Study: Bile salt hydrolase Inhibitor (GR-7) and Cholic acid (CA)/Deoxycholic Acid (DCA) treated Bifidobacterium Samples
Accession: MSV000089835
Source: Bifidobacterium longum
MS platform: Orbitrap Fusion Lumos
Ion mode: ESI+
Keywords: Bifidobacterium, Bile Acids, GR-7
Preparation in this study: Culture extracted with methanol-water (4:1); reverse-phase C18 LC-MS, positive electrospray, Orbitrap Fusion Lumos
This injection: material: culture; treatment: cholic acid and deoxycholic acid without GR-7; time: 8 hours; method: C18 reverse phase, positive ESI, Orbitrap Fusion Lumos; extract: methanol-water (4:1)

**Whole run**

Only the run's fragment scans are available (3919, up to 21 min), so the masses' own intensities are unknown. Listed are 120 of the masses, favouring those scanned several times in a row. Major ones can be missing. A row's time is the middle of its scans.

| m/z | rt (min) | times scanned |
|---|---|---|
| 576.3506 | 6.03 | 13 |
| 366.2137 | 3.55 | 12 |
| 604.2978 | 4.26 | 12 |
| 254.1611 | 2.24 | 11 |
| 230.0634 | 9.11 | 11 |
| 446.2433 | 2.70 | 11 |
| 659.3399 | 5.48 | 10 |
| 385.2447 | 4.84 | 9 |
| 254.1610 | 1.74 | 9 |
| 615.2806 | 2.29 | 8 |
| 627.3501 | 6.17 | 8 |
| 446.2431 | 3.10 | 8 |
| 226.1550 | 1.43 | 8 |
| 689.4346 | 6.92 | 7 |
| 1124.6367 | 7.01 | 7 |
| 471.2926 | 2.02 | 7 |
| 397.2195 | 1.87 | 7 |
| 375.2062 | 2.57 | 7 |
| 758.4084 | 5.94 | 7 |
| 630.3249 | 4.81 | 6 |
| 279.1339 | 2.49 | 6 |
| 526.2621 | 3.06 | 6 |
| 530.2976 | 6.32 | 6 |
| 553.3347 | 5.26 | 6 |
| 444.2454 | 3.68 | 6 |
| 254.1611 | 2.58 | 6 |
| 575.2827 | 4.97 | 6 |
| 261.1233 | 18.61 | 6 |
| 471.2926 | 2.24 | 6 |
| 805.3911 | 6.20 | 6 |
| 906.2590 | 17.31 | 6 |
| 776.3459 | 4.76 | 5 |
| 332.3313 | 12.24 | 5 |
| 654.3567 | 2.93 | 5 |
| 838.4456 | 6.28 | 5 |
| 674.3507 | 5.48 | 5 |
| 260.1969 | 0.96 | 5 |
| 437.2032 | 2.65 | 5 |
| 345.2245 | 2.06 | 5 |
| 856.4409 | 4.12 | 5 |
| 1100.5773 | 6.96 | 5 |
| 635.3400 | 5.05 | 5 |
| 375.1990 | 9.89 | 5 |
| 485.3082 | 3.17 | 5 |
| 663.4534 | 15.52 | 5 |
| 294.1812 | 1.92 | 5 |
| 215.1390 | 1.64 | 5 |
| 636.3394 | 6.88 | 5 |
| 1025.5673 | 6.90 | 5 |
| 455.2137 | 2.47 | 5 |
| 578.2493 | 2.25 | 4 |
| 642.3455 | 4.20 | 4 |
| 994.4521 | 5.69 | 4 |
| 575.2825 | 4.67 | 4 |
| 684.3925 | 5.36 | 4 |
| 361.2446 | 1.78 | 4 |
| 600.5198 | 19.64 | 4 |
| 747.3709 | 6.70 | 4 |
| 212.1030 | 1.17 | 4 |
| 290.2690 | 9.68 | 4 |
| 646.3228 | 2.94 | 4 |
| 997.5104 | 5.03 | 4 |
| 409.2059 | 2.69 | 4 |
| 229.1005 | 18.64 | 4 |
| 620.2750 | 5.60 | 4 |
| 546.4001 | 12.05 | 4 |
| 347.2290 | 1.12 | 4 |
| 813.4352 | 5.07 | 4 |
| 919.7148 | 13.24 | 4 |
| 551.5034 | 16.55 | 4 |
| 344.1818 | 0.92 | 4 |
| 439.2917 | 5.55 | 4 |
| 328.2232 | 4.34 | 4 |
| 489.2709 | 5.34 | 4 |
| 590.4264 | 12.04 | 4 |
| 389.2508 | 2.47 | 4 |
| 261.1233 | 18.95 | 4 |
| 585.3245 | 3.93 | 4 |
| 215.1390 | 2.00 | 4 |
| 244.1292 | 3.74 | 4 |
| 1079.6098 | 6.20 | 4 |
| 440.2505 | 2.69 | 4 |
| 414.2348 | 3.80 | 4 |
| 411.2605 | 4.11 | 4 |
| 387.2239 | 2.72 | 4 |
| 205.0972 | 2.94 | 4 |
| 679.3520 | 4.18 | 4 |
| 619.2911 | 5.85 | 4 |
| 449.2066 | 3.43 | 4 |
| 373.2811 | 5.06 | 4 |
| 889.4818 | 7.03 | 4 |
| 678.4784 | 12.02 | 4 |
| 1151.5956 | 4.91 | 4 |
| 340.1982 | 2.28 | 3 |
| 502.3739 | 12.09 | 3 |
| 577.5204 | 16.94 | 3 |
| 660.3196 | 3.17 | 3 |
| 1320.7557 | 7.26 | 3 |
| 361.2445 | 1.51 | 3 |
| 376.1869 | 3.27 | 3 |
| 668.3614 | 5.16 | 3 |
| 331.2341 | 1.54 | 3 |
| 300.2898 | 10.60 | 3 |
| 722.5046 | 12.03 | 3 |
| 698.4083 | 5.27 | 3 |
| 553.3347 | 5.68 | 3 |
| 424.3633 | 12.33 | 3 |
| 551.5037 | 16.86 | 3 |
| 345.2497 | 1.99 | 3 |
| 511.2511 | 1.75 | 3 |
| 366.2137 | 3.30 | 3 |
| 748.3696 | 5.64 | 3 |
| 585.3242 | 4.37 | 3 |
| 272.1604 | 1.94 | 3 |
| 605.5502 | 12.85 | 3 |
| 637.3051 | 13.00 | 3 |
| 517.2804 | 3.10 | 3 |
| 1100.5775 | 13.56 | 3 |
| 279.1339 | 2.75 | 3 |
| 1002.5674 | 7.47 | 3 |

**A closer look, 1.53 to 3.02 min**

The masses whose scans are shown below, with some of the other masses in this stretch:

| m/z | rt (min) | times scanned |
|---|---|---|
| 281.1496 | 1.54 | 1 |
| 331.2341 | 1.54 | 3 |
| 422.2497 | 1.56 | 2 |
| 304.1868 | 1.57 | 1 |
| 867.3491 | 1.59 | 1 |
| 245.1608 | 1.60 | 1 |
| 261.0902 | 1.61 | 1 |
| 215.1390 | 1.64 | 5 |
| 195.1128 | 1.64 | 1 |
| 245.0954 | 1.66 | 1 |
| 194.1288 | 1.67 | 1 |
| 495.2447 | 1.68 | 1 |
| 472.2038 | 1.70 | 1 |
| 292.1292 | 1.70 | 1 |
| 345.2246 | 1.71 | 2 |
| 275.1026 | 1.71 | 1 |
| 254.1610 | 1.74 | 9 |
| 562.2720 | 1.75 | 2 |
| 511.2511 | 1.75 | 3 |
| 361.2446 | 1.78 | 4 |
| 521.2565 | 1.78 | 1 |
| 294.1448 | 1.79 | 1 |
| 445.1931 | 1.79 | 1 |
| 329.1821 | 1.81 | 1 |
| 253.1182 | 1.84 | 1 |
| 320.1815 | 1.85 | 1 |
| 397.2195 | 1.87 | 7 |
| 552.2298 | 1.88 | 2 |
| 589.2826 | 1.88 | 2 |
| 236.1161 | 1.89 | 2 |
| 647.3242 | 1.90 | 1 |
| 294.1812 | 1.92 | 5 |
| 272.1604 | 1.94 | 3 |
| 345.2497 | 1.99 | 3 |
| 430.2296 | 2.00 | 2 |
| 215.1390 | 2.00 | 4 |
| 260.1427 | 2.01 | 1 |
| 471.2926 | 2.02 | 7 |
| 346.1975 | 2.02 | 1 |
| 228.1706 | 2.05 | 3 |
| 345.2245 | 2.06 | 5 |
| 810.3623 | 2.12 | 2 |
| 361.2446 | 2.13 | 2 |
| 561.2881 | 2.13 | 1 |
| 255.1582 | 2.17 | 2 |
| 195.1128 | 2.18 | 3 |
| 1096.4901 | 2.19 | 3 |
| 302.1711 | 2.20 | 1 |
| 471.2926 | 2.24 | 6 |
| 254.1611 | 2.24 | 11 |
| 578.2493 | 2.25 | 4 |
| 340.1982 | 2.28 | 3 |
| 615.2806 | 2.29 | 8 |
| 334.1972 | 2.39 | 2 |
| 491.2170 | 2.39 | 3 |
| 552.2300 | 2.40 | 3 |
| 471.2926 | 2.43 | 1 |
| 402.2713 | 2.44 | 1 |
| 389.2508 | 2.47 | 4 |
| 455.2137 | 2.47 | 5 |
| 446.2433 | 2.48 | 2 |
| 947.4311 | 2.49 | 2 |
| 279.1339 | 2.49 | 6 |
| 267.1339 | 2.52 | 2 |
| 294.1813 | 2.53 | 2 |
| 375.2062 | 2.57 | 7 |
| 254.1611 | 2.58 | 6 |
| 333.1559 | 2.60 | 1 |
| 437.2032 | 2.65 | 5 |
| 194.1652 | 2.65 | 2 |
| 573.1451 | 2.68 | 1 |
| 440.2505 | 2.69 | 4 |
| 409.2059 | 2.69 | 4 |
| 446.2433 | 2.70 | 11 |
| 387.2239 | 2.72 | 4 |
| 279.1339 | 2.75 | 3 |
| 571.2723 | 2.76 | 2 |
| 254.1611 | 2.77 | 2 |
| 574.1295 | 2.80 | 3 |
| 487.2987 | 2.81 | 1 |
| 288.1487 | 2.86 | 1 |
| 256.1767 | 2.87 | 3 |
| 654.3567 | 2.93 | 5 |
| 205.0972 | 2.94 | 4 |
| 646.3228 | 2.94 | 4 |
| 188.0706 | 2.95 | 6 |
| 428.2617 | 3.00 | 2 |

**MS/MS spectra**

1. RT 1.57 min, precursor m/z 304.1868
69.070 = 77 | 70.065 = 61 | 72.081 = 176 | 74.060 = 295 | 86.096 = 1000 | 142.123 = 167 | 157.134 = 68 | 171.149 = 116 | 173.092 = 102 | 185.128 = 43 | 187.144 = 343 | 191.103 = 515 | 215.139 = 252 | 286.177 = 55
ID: C13H26N3O5+; most likely C13H25N3O5 as [M+H]+. No structure assigned. Likely class: Polypeptides.
Fragment ions: 69.070 C5H9+; 70.065 C4H8N+; 72.081 C4H10N+; 74.060 C3H8NO+; 86.096 C5H12N+; 142.123 C8H16NO+; 157.134 C8H17N2O+; 171.149 C9H19N2O+; 173.092 C7H13N2O3+; 185.128 C9H17N2O2+; 187.144 C9H19N2O2+; 191.103 C7H15N2O4+; 215.139 C10H19N2O3+; 286.177 C13H24N3O4+
Ranked candidates for C13H25N3O5 [M+H]+: Ile-Thr-Ala, CCC(C)C(N)C(=O)NC(C(=O)NC(C)C(=O)O)C(C)O: 0.45; Leu-Thr-Ala, CC(C)CC(N)C(=O)NC(C(=O)NC(C)C(=O)O)C(C)O: 0.06; none of these: 0.49

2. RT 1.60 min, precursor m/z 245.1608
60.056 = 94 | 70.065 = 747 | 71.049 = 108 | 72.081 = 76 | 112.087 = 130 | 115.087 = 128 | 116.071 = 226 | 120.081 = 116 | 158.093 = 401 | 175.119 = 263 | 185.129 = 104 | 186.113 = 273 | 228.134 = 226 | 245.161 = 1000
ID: [M+H]+, C10H20N4O3, O=C(O)C(CCCN=C(N)N)NC(=O)CCC, C4:0 N-Acyl Arginine [level 2].
Fragment ions: 70.065 C4H8N+; 71.049 C4H7O+; 72.081 C4H10N+; 112.087 C5H10N3+; 115.087 C5H11N2O+; 116.071 C5H10NO2+; 120.081 C8H10N+; 158.093 C6H12N3O2+; 175.119 C6H15N4O2+; 185.129 C9H17N2O2+; 186.113 C9H16NO3+; 228.134 C10H18N3O3+; 245.161 C10H21N4O3+ (precursor)

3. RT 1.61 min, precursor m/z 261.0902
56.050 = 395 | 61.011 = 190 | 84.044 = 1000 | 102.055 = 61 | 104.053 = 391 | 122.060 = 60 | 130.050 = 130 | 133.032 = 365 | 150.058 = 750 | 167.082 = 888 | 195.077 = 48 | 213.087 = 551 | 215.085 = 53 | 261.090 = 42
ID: [M+H]+, C10H16N2O4S, O=C(NC(CCSC)C(=O)O)C1CCC(=O)N1, PyroGlu-Met [level 2]. Compound class: Organic acids and derivatives > Carboxylic acids and derivatives.
Fragment ions: 84.044 C4H6NO+; 102.055 C4H8NO2+; 104.053 C4H10NS+; 122.060 C7H8NO+; 130.050 C5H8NO3+; 133.032 C5H9O2S+; 150.058 C5H12NO2S+; 167.082 C8H11N2O2+; 195.077 C9H11N2O3+; 213.087 C9H13N2O4+; 215.085 C9H15N2O2S+; 261.090 C10H17N2O4S+ (precursor)

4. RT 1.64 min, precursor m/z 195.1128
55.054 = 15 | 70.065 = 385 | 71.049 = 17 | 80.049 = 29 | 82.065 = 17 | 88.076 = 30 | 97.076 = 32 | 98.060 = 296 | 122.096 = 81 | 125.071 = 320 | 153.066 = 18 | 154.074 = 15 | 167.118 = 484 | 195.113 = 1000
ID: Ion formula C10H15N2O2+; adduct and structure open. Likely class: Carboxylic acids and derivatives.
Fragment ions: 70.065 C4H8N+; 80.049 C5H6N+; 88.076 C4H10NO+; 97.076 C5H9N2+; 98.060 C5H8NO+; 122.096 C8H12N+; 125.071 C6H9N2O+; 167.118 C9H15N2O+; 195.113 C10H15N2O2+ (precursor)

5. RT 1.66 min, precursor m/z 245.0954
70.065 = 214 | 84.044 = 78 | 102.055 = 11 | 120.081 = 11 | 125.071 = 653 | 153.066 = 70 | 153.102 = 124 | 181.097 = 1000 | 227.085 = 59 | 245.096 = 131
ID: C10H17N2O3S+; most likely C10H16N2O3S as [M+H]+. No structure assigned.
Fragment ions: 70.065 C4H8N+; 84.044 C4H6NO+; 125.071 C6H9N2O+; 153.066 C7H9N2O2+; 153.102 C8H13N2O+; 181.097 C9H13N2O2+; 227.085 C10H15N2O2S+; 245.096 C10H17N2O3S+ (precursor)
Ranked candidates for C10H16N2O3S [M+H]+: Cyclo(L-Pro-OMet), C[S+]([O-])CCC1NC(=O)C2CCCN2C1=O: 0.49; none of these: 0.51

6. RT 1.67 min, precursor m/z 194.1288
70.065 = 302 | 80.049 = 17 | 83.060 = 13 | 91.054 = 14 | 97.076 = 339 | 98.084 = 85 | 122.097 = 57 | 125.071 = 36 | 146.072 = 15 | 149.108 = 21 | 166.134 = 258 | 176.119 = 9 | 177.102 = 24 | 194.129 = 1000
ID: Ion formula C10H16N3O+; adduct and structure open.
Fragment ions: 70.065 C4H8N+; 80.049 C5H6N+; 91.054 C7H7+; 97.076 C5H9N2+; 122.097 C8H12N+; 125.071 C6H9N2O+; 146.072 C8H8N3+; 149.108 C9H13N2+; 166.134 C9H16N3+; 177.102 C10H13N2O+; 194.129 C10H16N3O+ (precursor)

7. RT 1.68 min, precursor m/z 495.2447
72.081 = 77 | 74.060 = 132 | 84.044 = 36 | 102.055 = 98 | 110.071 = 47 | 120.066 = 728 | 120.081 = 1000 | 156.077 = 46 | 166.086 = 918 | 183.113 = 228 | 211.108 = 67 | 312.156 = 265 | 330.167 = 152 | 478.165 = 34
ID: C23H35N4O8+; most likely C23H34N4O8 as [M+H]+. No structure assigned.
Fragment ions: 72.081 C4H10N+; 74.060 C3H8NO+; 102.055 C4H8NO2+; 110.071 C5H8N3+; 120.066 C4H10NO3+; 120.081 C8H10N+; 156.077 C6H10N3O2+; 166.086 C9H12NO2+; 183.113 C9H15N2O2+; 211.108 C10H15N2O3+; 312.156 C16H24O6+•; 330.167 C16H26O7+•

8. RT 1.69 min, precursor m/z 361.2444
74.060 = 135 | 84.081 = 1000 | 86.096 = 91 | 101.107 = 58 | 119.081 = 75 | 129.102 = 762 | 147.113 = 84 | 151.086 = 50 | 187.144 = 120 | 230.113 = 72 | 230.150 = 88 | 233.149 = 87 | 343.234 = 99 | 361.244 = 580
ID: C16H33N4O5+; most likely C16H32N4O5 as [M+H]+. No structure assigned. Likely class: Polypeptides.
Fragment ions: 74.060 C3H8NO+; 84.081 C5H10N+; 86.096 C5H12N+; 101.107 C5H13N2+; 119.081 C4H11N2O2+; 129.102 C6H13N2O+; 147.113 C6H15N2O2+; 151.086 C8H11N2O+; 187.144 C9H19N2O2+; 230.113 C9H16N3O4+; 230.150 C10H20N3O3+; 233.149 C10H21N2O4+; 343.234 C16H31N4O4+; 361.244 C16H33N4O5+ (precursor)
Ranked candidates for C16H32N4O5 [M+H]+: Thr-Lys-Leu, CC(C)CC(NC(=O)C(CCCCN)NC(=O)C(N)C(C)O)C(=O)O: 0.27; Thr-Lys-Ile, CCC(C)C(NC(=O)C(CCCCN)NC(=O)C(N)C(C)O)C(=O)O: 0.05; none of these: 0.68

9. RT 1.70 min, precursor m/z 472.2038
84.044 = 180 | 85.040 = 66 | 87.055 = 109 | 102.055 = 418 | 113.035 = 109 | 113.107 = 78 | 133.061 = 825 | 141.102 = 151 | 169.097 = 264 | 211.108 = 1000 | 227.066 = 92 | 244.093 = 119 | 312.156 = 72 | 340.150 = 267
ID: C19H30N5O9+; most likely C19H29N5O9 as [M+H]+. No structure assigned. Likely class: Carboxylic acids and derivatives.
Fragment ions: 84.044 C4H6NO+; 85.040 C3H5N2O+; 87.055 C3H7N2O+; 102.055 C4H8NO2+; 113.035 C4H5N2O2+; 113.107 C6H13N2+; 133.061 C4H9N2O3+; 141.102 C7H13N2O+; 169.097 C8H13N2O2+; 211.108 C10H15N2O3+; 227.066 C9H11N2O5+; 244.093 C9H14N3O5+; 312.156 C14H22N3O5+; 340.150 C15H22N3O6+

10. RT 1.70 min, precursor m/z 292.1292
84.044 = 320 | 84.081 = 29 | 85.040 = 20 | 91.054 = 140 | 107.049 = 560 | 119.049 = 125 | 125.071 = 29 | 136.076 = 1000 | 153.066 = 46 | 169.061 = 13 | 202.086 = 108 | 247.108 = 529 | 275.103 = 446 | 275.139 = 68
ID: Ion formula C14H18N3O4+; adduct and structure open. Likely class: Carboxylic acids and derivatives.
Fragment ions: 84.044 C4H6NO+; 91.054 C7H7+; 107.049 C7H7O+; 119.049 C8H7O+; 136.076 C8H10NO+; 153.066 C7H9N2O2+; 202.086 C12H12NO2+; 247.108 C13H15N2O3+; 275.103 C14H15N2O4+
Ranked candidates for C14H17N3O4 [M+H]+: NC(=O)CCC1NC(=O)C(Cc2ccc(O)cc2)NC1=O (in silico): 0.12; none of these: 0.88

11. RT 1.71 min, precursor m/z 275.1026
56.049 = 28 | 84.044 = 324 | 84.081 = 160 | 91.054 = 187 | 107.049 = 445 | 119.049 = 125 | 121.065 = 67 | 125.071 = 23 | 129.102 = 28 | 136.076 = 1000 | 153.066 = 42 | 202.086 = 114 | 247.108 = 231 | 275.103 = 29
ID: Best ion formula, uncertain: C14H15N2O4+.
Fragment ions: 84.044 C4H6NO+; 84.081 C5H10N+; 91.054 C7H7+; 107.049 C7H7O+; 119.049 C8H7O+; 121.065 C8H9O+; 136.076 C8H10NO+; 153.066 C7H9N2O2+; 202.086 C12H12NO2+; 247.108 C13H15N2O3+; 275.103 C14H15N2O4+ (precursor)

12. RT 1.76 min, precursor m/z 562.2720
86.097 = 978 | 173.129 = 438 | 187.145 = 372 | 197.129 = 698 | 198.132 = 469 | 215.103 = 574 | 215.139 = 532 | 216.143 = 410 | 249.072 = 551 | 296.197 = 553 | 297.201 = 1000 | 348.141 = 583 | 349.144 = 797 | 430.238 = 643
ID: C23H40N5O11+; most likely C23H39N5O11 as [M+H]+. No structure assigned. Likely class: Carboxylic acids and derivatives.
Fragment ions: 86.097 C5H12N+; 173.129 C8H17N2O2+; 187.145 C9H19N2O2+; 197.129 C10H17N2O2+; 215.103 C9H15N2O4+; 215.139 C10H19N2O3+; 249.072 C8H13N2O7+; 296.197 C15H26N3O3+; 348.141 C15H24O9+•; 430.238 C16H36N3O10+

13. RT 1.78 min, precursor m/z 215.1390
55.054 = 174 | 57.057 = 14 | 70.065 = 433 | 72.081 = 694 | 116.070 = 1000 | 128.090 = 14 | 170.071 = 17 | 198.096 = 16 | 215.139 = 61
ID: Ion formula C10H19N2O3+; adduct and structure open. Likely class: Carboxylic acids and derivatives.
Fragment ions: 55.054 C4H7+; 70.065 C4H8N+; 72.081 C4H10N+; 116.070 C5H10NO2+; 215.139 C10H19N2O3+ (precursor)

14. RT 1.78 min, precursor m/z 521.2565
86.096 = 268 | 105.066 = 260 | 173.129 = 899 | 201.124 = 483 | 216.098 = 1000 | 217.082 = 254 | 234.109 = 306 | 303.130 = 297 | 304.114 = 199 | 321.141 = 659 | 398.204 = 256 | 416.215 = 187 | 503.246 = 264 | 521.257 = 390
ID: C20H37N6O10+; most likely C20H36N6O10 as [M+H]+. No structure assigned. Likely class: Polypeptides.
Fragment ions: 86.096 C5H12N+; 105.066 C3H9N2O2+; 173.129 C8H17N2O2+; 201.124 C9H17N2O3+; 216.098 C8H14N3O4+; 234.109 C8H16N3O5+; 303.130 C11H19N4O6+; 304.114 C11H18N3O7+; 321.141 C11H21N4O7+; 503.246 C20H35N6O9+; 521.257 C20H37N6O10+ (precursor)

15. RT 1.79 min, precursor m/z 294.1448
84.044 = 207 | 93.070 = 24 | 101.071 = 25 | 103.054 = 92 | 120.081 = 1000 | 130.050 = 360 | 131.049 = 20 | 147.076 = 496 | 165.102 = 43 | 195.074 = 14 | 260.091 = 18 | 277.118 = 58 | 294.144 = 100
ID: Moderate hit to Phe-Gln, NC(=O)CCC(NC(=O)C(N)Cc1ccccc1)C(=O)O; C14H19N3O4 as [M+H]+. The formula is firmer than the structure.
Fragment ions: 84.044 C4H6NO+; 101.071 C4H9N2O+; 120.081 C8H10N+; 130.050 C5H8NO3+; 131.049 C9H7O+; 147.076 C5H11N2O3+; 165.102 C9H13N2O+; 277.118 C14H17N2O4+; 294.144 C14H20N3O4+ (precursor)

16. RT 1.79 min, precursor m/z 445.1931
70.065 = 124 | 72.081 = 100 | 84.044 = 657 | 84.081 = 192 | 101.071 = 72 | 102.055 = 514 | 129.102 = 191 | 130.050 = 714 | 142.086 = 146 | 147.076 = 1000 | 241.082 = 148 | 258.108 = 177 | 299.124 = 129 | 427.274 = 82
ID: Likely magnesium adduct ion: MgC16H36NO9Cl+.

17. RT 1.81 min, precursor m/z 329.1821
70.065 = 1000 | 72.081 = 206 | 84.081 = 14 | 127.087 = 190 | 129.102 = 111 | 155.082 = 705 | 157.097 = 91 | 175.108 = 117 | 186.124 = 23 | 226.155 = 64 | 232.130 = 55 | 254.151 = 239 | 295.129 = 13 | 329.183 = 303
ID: C14H25N4O5+; most likely C14H24N4O5 as [M+H]+. No structure assigned. Likely class: Polypeptides.
Fragment ions: 70.065 C4H8N+; 72.081 C4H10N+; 127.087 C6H11N2O+; 129.102 C6H13N2O+; 155.082 C7H11N2O2+; 157.097 C7H13N2O2+; 175.108 C7H15N2O3+; 226.155 C11H20N3O2+; 232.130 C9H18N3O4+; 329.183 C14H25N4O5+ (precursor)
Ranked candidates for C14H24N4O5 [M+H]+: CC(C)C(NC(=O)CNC(=O)C1CCCN1)C(=O)NCC(=O)O (in silico): 0.22; none of these: 0.78

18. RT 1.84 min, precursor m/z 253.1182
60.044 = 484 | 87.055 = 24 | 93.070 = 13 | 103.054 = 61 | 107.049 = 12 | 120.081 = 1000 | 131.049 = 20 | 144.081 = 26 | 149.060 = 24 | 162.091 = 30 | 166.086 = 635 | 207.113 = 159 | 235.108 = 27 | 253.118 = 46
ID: Formula C12H16N2O4, ion [M+H]+. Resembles Ser-phe (NC(CO)C(=O)NC(Cc1ccccc1)C(=O)O) but not peak for peak; possibly an isomer. Compound class: Organic acids and derivatives > Carboxylic acids and derivatives.
Fragment ions: 60.044 C2H6NO+; 87.055 C3H7N2O+; 120.081 C8H10N+; 131.049 C9H7O+; 144.081 C10H10N+; 149.060 C9H9O2+; 162.091 C10H12NO+; 166.086 C9H12NO2+; 207.113 C11H15N2O2+; 235.108 C12H15N2O3+; 253.118 C12H17N2O4+ (precursor)

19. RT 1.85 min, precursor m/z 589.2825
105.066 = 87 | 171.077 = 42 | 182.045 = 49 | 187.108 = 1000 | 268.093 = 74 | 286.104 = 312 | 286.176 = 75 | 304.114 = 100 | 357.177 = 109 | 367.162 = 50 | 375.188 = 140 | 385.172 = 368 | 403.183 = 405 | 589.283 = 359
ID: C24H41N6O11+; most likely C24H40N6O11 as [M+H]+. No structure assigned. Likely class: Carboxylic acids and derivatives.
Fragment ions: 105.066 C3H9N2O2+; 171.077 C7H11N2O3+; 187.108 C8H15N2O3+; 268.093 C11H14N3O5+; 286.104 C11H16N3O6+; 286.176 C13H24N3O4+; 304.114 C11H18N3O7+; 357.177 C15H25N4O6+; 375.188 C15H27N4O7+; 385.172 C16H25N4O7+; 403.183 C16H27N4O8+; 589.283 C24H41N6O11+ (precursor)
Ranked candidates for C24H40N6O11 [M+H]+: CC(NC(=O)C1CCCN1C(=O)C(NC(=O)C(NC(=O)C(CC(=O)O)NC(=O)C(N)CO)C(C)O)C(C)C)C(=O)O (in silico): 0.11; none of these: 0.89

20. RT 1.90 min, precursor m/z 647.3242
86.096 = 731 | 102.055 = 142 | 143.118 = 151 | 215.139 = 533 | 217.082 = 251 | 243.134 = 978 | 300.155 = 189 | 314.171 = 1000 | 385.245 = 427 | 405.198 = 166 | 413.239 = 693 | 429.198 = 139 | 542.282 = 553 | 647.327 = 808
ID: C27H47N6O12+; most likely C27H46N6O12 as [M+H]+. No structure assigned. Likely class: Carboxylic acids and derivatives.
Fragment ions: 86.096 C5H12N+; 102.055 C4H8NO2+; 143.118 C7H15N2O+; 215.139 C10H19N2O3+; 217.082 C8H13N2O5+; 243.134 C11H19N2O4+; 300.155 C13H22N3O5+; 314.171 C14H24N3O5+; 385.245 C18H33N4O5+; 405.198 C16H29N4O8+; 413.239 C19H33N4O6+; 429.198 C18H29N4O8+; 542.282 C24H40N5O9+; 647.327 C27H47N6O12+ (precursor)

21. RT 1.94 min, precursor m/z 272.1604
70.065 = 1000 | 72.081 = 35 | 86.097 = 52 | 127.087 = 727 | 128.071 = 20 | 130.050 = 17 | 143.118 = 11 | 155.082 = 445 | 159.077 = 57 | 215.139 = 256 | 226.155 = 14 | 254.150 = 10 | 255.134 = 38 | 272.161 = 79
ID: C12H22N3O4+; most likely C12H21N3O4 as [M+H]+. No structure assigned. Likely class: Polypeptides.
Fragment ions: 70.065 C4H8N+; 86.097 C5H12N+; 127.087 C6H11N2O+; 155.082 C7H11N2O2+; 159.077 C6H11N2O3+; 215.139 C10H19N2O3+; 272.161 C12H22N3O4+ (precursor)
Ranked candidates for C12H21N3O4 [M+H]+: Gly-Pro-Val, CC(C)C(NC(=O)C1CCCN1C(=O)CN)C(=O)O: 0.55; none of these: 0.45

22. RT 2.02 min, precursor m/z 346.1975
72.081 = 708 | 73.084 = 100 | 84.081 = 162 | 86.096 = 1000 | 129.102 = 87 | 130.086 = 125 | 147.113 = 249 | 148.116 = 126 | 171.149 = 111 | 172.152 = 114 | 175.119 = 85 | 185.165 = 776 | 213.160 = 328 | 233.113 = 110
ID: [M+H]+ of C15H27N3O6; a weak lead is Leu-Asp-Val, CC(C)CC(N)C(=O)NC(CC(=O)O)C(=O)NC(C(=O)O)C(C)C or something close to it. Likely class: Polypeptides.
Fragment ions: 72.081 C4H10N+; 84.081 C5H10N+; 86.096 C5H12N+; 129.102 C6H13N2O+; 130.086 C6H12NO2+; 147.113 C6H15N2O2+; 171.149 C9H19N2O+; 185.165 C10H21N2O+; 213.160 C11H21N2O2+; 233.113 C9H17N2O5+

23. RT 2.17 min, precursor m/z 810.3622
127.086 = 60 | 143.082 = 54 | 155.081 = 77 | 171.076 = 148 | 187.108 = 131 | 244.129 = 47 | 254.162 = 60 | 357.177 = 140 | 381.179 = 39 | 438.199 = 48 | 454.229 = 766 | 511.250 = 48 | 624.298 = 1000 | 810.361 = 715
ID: C34H52N9O14+; most likely C34H51N9O14 as [M+H]+. No structure assigned.
Fragment ions: 127.086 C6H11N2O+; 143.082 C6H11N2O2+; 155.081 C7H11N2O2+; 171.076 C7H11N2O3+; 187.108 C8H15N2O3+; 244.129 C10H18N3O4+; 254.162 C11H20N5O2+; 357.177 C15H25N4O6+; 438.199 C20H24N9O3+; 810.361 C34H52N9O14+ (precursor)
Ranked candidates for C34H51N9O14 [M+H]+: CC(NC(=O)C1CCCN1C(=O)CNC(=O)C1CC(O)CN1C(=O)C1CCCN1C(=O)CNC(=O)C1CC(O)CN1C(=O)C(CCC(=O)O)NC(=O)CN)C(=O)O (in silico): 0.14; none of these: 0.86

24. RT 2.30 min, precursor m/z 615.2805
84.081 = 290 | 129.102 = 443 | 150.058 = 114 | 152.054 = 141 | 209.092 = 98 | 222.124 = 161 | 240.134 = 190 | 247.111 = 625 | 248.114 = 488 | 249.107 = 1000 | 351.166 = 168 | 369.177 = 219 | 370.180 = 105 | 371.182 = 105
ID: C26H43N6O9S+; most likely C26H42N6O9S as [M+H]+. No structure assigned. Likely class: Polypeptides.
Fragment ions: 84.081 C5H10N+; 129.102 C6H13N2O+; 150.058 C5H12NO2S+; 209.092 C10H13N2O3+; 222.124 C11H16N3O2+; 240.134 C11H18N3O3+; 248.114 C11H14N5O2+; 351.166 C16H23N4O5+; 369.177 C16H25N4O6+; 371.182 C18H23N6O3+
Ranked candidates for C26H42N6O9S [M+H]+: CSCCC(NC(=O)C1CCCN1C(=O)C(CCC(=O)O)NC(=O)C(CCCCN)NC(=O)C1CCC(=O)N1)C(=O)O (in silico): 0.20; none of these: 0.80

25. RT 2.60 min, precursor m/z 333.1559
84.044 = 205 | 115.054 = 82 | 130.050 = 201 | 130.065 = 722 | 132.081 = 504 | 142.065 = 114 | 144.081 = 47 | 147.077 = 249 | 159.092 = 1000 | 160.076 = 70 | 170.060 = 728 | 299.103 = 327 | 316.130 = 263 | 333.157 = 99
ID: [M+H]+ of C16H20N4O4; a weak lead is tryptophylglutamine, NC(=O)CCC(NC(=O)C(N)Cc1c[nH]c2ccccc12)C(=O)O or something close to it. Likely class: Carboxylic acids and derivatives.
Fragment ions: 84.044 C4H6NO+; 115.054 C9H7+; 130.050 C5H8NO3+; 130.065 C9H8N+; 132.081 C9H10N+; 142.065 C10H8N+; 144.081 C10H10N+; 147.077 C5H11N2O3+; 159.092 C10H11N2+; 160.076 C10H10NO+; 170.060 C11H8NO+; 316.130 C16H18N3O4+; 333.157 C16H21N4O4+ (precursor)

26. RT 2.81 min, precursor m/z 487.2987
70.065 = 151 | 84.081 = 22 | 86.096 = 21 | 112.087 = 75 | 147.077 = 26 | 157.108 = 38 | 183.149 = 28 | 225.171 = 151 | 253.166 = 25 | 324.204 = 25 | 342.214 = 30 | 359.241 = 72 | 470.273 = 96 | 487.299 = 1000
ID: Best ion formula, uncertain: C20H39N8O6+. Likely class: Polypeptides.
Fragment ions: 70.065 C4H8N+; 84.081 C5H10N+; 86.096 C5H12N+; 112.087 C5H10N3+; 147.077 C5H11N2O3+; 157.108 C6H13N4O+; 183.149 C10H19N2O+; 225.171 C11H21N4O+; 253.166 C12H21N4O2+; 324.204 C15H26N5O3+; 470.273 C20H36N7O6+; 487.299 C20H39N8O6+ (precursor)
Ranked candidates for C20H38N8O6 [M+H]+: CCC(C)C(N)C(=O)NC(CCCN=C(N)N)C(=O)NC(C)C(=O)NC(CCC(N)=O)C(=O)O: 0.06; CCC(C)C(NC(=O)C(N)CCCNC(=N)N)C(=O)NC(CCC(N)=O)C(=O)NC(C)C(=O)O (in silico): 0.04; none of these: 0.90

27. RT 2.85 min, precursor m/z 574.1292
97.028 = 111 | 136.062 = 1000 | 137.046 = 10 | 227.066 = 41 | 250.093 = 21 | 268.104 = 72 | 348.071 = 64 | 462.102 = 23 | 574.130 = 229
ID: C19H25N7O12P+; most likely C19H24N7O12P as [M+H]+. No structure assigned.
Fragment ions: 97.028 C5H5O2+; 136.062 C5H6N5+; 227.066 C9H11N2O5+; 268.104 C10H14N5O4+; 574.130 C19H25N7O12P+ (precursor)
Ranked candidates for C19H24N7O12P [M+H]+: Nc1ncnc2c1ncn2C1OC(CO)C(OP(=O)(O)OCC2OC(n3ccc(=O)[nH]c3=O)C(O)C2O)C1O: 0.25; Uridylyladenosine, Nc1ncnc2c1ncn2C1OC(COP(=O)(O)OC2C(CO)OC(n3ccc(=O)[nH]c3=O)C2O)C(O)C1O: 0.17; none of these: 0.58

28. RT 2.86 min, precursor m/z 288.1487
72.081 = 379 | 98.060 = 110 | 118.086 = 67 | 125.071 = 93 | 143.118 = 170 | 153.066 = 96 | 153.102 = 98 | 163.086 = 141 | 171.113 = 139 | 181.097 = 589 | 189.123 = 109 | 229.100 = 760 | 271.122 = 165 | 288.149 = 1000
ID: C11H22N5O2S+; most likely C11H21N5O2S as [M+H]+. No structure assigned. Likely class: Carboximidic acids and derivatives.
Fragment ions: 72.081 C4H10N+; 98.060 C5H8NO+; 118.086 C5H12NO2+; 125.071 C6H9N2O+; 143.118 C7H15N2O+; 153.066 C7H9N2O2+; 153.102 C8H13N2O+; 163.086 C9H11N2O+; 171.113 C8H15N2O2+; 181.097 C9H13N2O2+; 229.100 C10H17N2O2S+; 271.122 C11H19N4O2S+; 288.149 C11H22N5O2S+ (precursor)
Ranked candidates for C11H21N5O2S [M+H]+: CSCCC1NC(=O)C(CCCNC(=N)N)NC1=O (in silico): 0.22; none of these: 0.78

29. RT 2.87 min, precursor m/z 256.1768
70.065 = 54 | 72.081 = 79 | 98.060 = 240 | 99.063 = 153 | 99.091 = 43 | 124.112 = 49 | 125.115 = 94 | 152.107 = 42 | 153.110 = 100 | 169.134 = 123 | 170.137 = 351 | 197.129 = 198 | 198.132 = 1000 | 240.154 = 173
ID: Ion formula C11H22N5O2+; adduct and structure open. This scan alone may not settle the call. Some main peaks are unassigned, so the spectrum may be mixed.

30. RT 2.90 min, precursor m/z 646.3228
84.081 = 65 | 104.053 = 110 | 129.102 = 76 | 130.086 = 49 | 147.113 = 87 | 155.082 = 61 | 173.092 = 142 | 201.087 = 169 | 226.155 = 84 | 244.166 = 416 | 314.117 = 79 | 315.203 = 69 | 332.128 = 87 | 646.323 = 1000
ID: [M+H]+ of C27H47N7O9S; probably CSCCC(NC(=O)C(C)NC(=O)C(N)CCC(=O)O)C(=O)NC(C)C(=O)N1CCCC1C(=O)NC(CCCCN)C(=O)O or a near isomer. Likely class: Polypeptides.
Fragment ions: 84.081 C5H10N+; 104.053 C4H10NS+; 129.102 C6H13N2O+; 130.086 C6H12NO2+; 147.113 C6H15N2O2+; 155.082 C7H11N2O2+; 173.092 C7H13N2O3+; 226.155 C11H20N3O2+; 244.166 C11H22N3O3+; 315.203 C14H27N4O4+; 646.323 C27H48N7O9S+ (precursor)

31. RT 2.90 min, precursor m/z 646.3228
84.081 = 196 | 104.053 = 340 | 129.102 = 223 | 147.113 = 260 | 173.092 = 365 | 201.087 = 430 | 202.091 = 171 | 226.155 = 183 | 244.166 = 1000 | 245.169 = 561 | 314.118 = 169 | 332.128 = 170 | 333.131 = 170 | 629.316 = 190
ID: [M+H]+ of C27H47N7O9S; probably CSCCC(NC(=O)C(C)NC(=O)C(N)CCC(=O)O)C(=O)NC(C)C(=O)N1CCCC1C(=O)NC(CCCCN)C(=O)O or a near isomer. Likely class: Polypeptides.
Fragment ions: 84.081 C5H10N+; 104.053 C4H10NS+; 129.102 C6H13N2O+; 147.113 C6H15N2O2+; 173.092 C7H13N2O3+; 226.155 C11H20N3O2+; 244.166 C11H22N3O3+

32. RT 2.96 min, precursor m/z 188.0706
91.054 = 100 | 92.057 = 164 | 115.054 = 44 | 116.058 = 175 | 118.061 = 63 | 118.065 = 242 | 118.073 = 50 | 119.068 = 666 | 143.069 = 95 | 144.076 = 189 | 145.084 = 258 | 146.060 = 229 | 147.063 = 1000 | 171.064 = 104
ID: Ion formula C11H10NO2+; adduct and structure open. Some main peaks are unassigned, so the spectrum may be mixed.

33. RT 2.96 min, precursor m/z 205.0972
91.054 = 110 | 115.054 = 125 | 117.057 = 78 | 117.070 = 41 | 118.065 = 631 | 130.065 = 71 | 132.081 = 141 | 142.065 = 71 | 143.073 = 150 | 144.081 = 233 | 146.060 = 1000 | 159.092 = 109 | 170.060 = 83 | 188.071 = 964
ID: Neutral formula C11H12N2O2 ([M+H]+); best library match Tryptophan, SMILES NC(Cc1c[nH]c2ccccc12)C(=O)O. Compound class: Organoheterocyclic compounds / Indoles and derivatives.
Fragment ions: 91.054 C7H7+; 115.054 C9H7+; 117.070 C9H9+; 118.065 C8H8N+; 130.065 C9H8N+ indolylmethyl (quinolinium); 132.081 C9H10N+; 142.065 C10H8N+; 143.073 C10H9N+•; 144.081 C10H10N+; 146.060 C9H8NO+; 159.092 C10H11N2+ tryptophan immonium; 170.060 C11H8NO+; 188.071 C11H10NO2+

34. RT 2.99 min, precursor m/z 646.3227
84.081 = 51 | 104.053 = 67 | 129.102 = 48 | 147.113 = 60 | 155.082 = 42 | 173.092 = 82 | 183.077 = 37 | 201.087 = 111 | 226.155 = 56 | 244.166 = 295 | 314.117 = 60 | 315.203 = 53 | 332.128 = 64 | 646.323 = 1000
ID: [M+H]+ of C27H47N7O9S; probably CSCCC(NC(=O)C(C)NC(=O)C(N)CCC(=O)O)C(=O)NC(C)C(=O)N1CCCC1C(=O)NC(CCCCN)C(=O)O or a near isomer. Likely class: Polypeptides.
Fragment ions: 84.081 C5H10N+; 104.053 C4H10NS+; 129.102 C6H13N2O+; 147.113 C6H15N2O2+; 155.082 C7H11N2O2+; 173.092 C7H13N2O3+; 183.077 C8H11N2O3+; 201.087 C8H13N2O4+; 226.155 C11H20N3O2+; 244.166 C11H22N3O3+; 315.203 C14H27N4O4+; 646.323 C27H48N7O9S+ (precursor)

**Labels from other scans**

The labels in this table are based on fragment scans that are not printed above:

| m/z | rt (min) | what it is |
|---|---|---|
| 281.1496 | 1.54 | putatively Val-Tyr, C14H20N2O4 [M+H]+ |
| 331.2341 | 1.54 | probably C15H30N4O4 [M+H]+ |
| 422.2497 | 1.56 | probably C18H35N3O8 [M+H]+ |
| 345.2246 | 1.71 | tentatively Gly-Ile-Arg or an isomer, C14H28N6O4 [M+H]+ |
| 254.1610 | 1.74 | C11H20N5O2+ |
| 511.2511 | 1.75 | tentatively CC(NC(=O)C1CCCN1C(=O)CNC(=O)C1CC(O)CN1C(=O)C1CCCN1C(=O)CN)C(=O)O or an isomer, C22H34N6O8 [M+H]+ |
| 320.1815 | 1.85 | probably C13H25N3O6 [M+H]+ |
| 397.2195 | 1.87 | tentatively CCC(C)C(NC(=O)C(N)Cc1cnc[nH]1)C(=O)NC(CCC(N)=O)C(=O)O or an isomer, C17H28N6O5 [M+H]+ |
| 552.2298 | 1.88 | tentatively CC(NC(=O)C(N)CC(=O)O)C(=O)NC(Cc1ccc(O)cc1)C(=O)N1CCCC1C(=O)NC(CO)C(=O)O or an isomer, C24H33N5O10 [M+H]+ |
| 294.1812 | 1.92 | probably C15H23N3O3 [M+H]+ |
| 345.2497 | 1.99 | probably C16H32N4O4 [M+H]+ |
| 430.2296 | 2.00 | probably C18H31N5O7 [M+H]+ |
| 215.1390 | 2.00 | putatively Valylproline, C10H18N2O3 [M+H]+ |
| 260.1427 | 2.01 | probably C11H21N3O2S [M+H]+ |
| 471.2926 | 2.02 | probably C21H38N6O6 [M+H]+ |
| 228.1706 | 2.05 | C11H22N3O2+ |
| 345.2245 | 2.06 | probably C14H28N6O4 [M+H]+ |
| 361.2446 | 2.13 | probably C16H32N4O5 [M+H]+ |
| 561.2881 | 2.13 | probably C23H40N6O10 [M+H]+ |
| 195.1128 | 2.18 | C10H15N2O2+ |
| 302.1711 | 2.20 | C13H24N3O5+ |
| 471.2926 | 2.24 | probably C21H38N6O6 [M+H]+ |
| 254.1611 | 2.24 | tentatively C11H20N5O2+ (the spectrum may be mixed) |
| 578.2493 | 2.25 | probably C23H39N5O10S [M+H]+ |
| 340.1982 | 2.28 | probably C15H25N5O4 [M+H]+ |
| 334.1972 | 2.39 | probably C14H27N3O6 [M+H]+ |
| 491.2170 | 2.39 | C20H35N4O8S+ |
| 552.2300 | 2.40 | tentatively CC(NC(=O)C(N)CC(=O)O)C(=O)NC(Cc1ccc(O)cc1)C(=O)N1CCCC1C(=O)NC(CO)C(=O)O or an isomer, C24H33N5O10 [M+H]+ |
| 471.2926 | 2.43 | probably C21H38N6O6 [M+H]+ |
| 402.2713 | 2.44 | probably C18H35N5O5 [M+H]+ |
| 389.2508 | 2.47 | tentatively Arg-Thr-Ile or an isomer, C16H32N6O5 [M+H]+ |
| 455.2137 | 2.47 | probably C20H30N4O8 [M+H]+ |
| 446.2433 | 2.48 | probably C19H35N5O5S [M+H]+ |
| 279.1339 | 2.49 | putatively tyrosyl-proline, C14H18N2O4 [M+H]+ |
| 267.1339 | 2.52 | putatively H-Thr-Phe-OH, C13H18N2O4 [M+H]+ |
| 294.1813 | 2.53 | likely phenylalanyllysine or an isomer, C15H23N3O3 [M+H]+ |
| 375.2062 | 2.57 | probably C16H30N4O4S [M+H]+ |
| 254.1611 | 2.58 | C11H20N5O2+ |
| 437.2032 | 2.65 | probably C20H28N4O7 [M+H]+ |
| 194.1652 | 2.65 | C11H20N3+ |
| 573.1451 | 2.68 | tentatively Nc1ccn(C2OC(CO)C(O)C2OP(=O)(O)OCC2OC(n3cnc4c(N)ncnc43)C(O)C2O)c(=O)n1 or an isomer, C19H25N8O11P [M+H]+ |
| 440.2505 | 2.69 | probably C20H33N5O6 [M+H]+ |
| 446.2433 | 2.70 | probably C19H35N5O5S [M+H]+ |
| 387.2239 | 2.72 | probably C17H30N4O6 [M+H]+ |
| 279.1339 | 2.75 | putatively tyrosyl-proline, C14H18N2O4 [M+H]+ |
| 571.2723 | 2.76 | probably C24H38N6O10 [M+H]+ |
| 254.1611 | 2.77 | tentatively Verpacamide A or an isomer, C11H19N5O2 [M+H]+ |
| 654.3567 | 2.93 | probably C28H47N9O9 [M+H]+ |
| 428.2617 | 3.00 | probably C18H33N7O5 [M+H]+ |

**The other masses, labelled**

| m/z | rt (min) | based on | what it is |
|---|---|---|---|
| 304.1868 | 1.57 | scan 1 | probably C13H25N3O5 [M+H]+ |
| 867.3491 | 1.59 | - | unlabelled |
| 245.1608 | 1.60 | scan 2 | putatively C4:0 N-Acyl Arginine, C10H20N4O3 [M+H]+ |
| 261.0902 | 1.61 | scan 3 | putatively PyroGlu-Met, C10H16N2O4S [M+H]+ |
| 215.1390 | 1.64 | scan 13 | C10H19N2O3+ |
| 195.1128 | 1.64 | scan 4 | C10H15N2O2+ |
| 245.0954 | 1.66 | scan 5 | probably C10H16N2O3S [M+H]+ |
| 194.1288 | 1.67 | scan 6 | C10H16N3O+ |
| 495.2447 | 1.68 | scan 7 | probably C23H34N4O8 [M+H]+ |
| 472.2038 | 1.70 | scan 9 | probably C19H29N5O9 [M+H]+ |
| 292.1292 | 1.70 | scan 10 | C14H18N3O4+ |
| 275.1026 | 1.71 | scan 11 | tentatively C14H15N2O4+ |
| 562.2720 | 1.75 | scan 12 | probably C23H39N5O11 [M+H]+ |
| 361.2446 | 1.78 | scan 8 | probably C16H32N4O5 [M+H]+ |
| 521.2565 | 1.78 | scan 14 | probably C20H36N6O10 [M+H]+ |
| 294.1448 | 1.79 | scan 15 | tentatively Phe-Gln or an isomer, C14H19N3O4 [M+H]+ |
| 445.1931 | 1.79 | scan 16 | probably a magnesium adduct ion |
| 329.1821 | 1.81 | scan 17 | probably C14H24N4O5 [M+H]+ |
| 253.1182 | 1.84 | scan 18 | tentatively Ser-phe or an isomer, C12H16N2O4 [M+H]+ |
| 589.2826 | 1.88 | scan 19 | probably C24H40N6O11 [M+H]+ |
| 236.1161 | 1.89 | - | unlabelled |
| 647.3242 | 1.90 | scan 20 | probably C27H46N6O12 [M+H]+ |
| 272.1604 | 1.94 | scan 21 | probably C12H21N3O4 [M+H]+ |
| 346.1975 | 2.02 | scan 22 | tentatively Leu-Asp-Val or an isomer, C15H27N3O6 [M+H]+ |
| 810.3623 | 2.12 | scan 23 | probably C34H51N9O14 [M+H]+ |
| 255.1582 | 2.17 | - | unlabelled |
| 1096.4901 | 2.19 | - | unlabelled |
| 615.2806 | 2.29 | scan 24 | probably C26H42N6O9S [M+H]+ |
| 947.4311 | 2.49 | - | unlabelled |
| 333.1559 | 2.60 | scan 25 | tentatively tryptophylglutamine or an isomer, C16H20N4O4 [M+H]+ |
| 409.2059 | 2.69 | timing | probably [M+Na]+ of the molecule that gives 387.2239 (C17H30N4O6) |
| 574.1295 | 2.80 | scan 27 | probably C19H24N7O12P [M+H]+ |
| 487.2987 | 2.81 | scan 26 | tentatively C20H39N8O6+ |
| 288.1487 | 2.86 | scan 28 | probably C11H21N5O2S [M+H]+ |
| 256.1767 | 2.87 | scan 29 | probably C11H22N5O2+ (the spectrum may be mixed) |
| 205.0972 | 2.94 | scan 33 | putatively Tryptophan, C11H12N2O2 [M+H]+ |
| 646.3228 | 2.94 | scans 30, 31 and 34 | likely CSCCC(NC(=O)C(C)NC(=O)C(N)CCC(=O)O)C(=O)NC(C)C(=O)N1CCCC1C(=O)NC(CCCCN)C(=O)O or an isomer, C27H47N7O9S [M+H]+ |
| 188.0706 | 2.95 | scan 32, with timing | probably [M+H-NH3]+ of the molecule that gives 205.0972 (putatively Tryptophan) |

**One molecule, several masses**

- At 2.72 min, 2 masses probably come from one molecule, C17H30N4O6: 387.2239 [M+H]+ and 409.2059 [M+Na]+.
- At 2.94 min, 2 masses probably come from one molecule, putatively Tryptophan (C11H12N2O2): 205.0972 [M+H]+ and 188.0706 [M+H-NH3]+.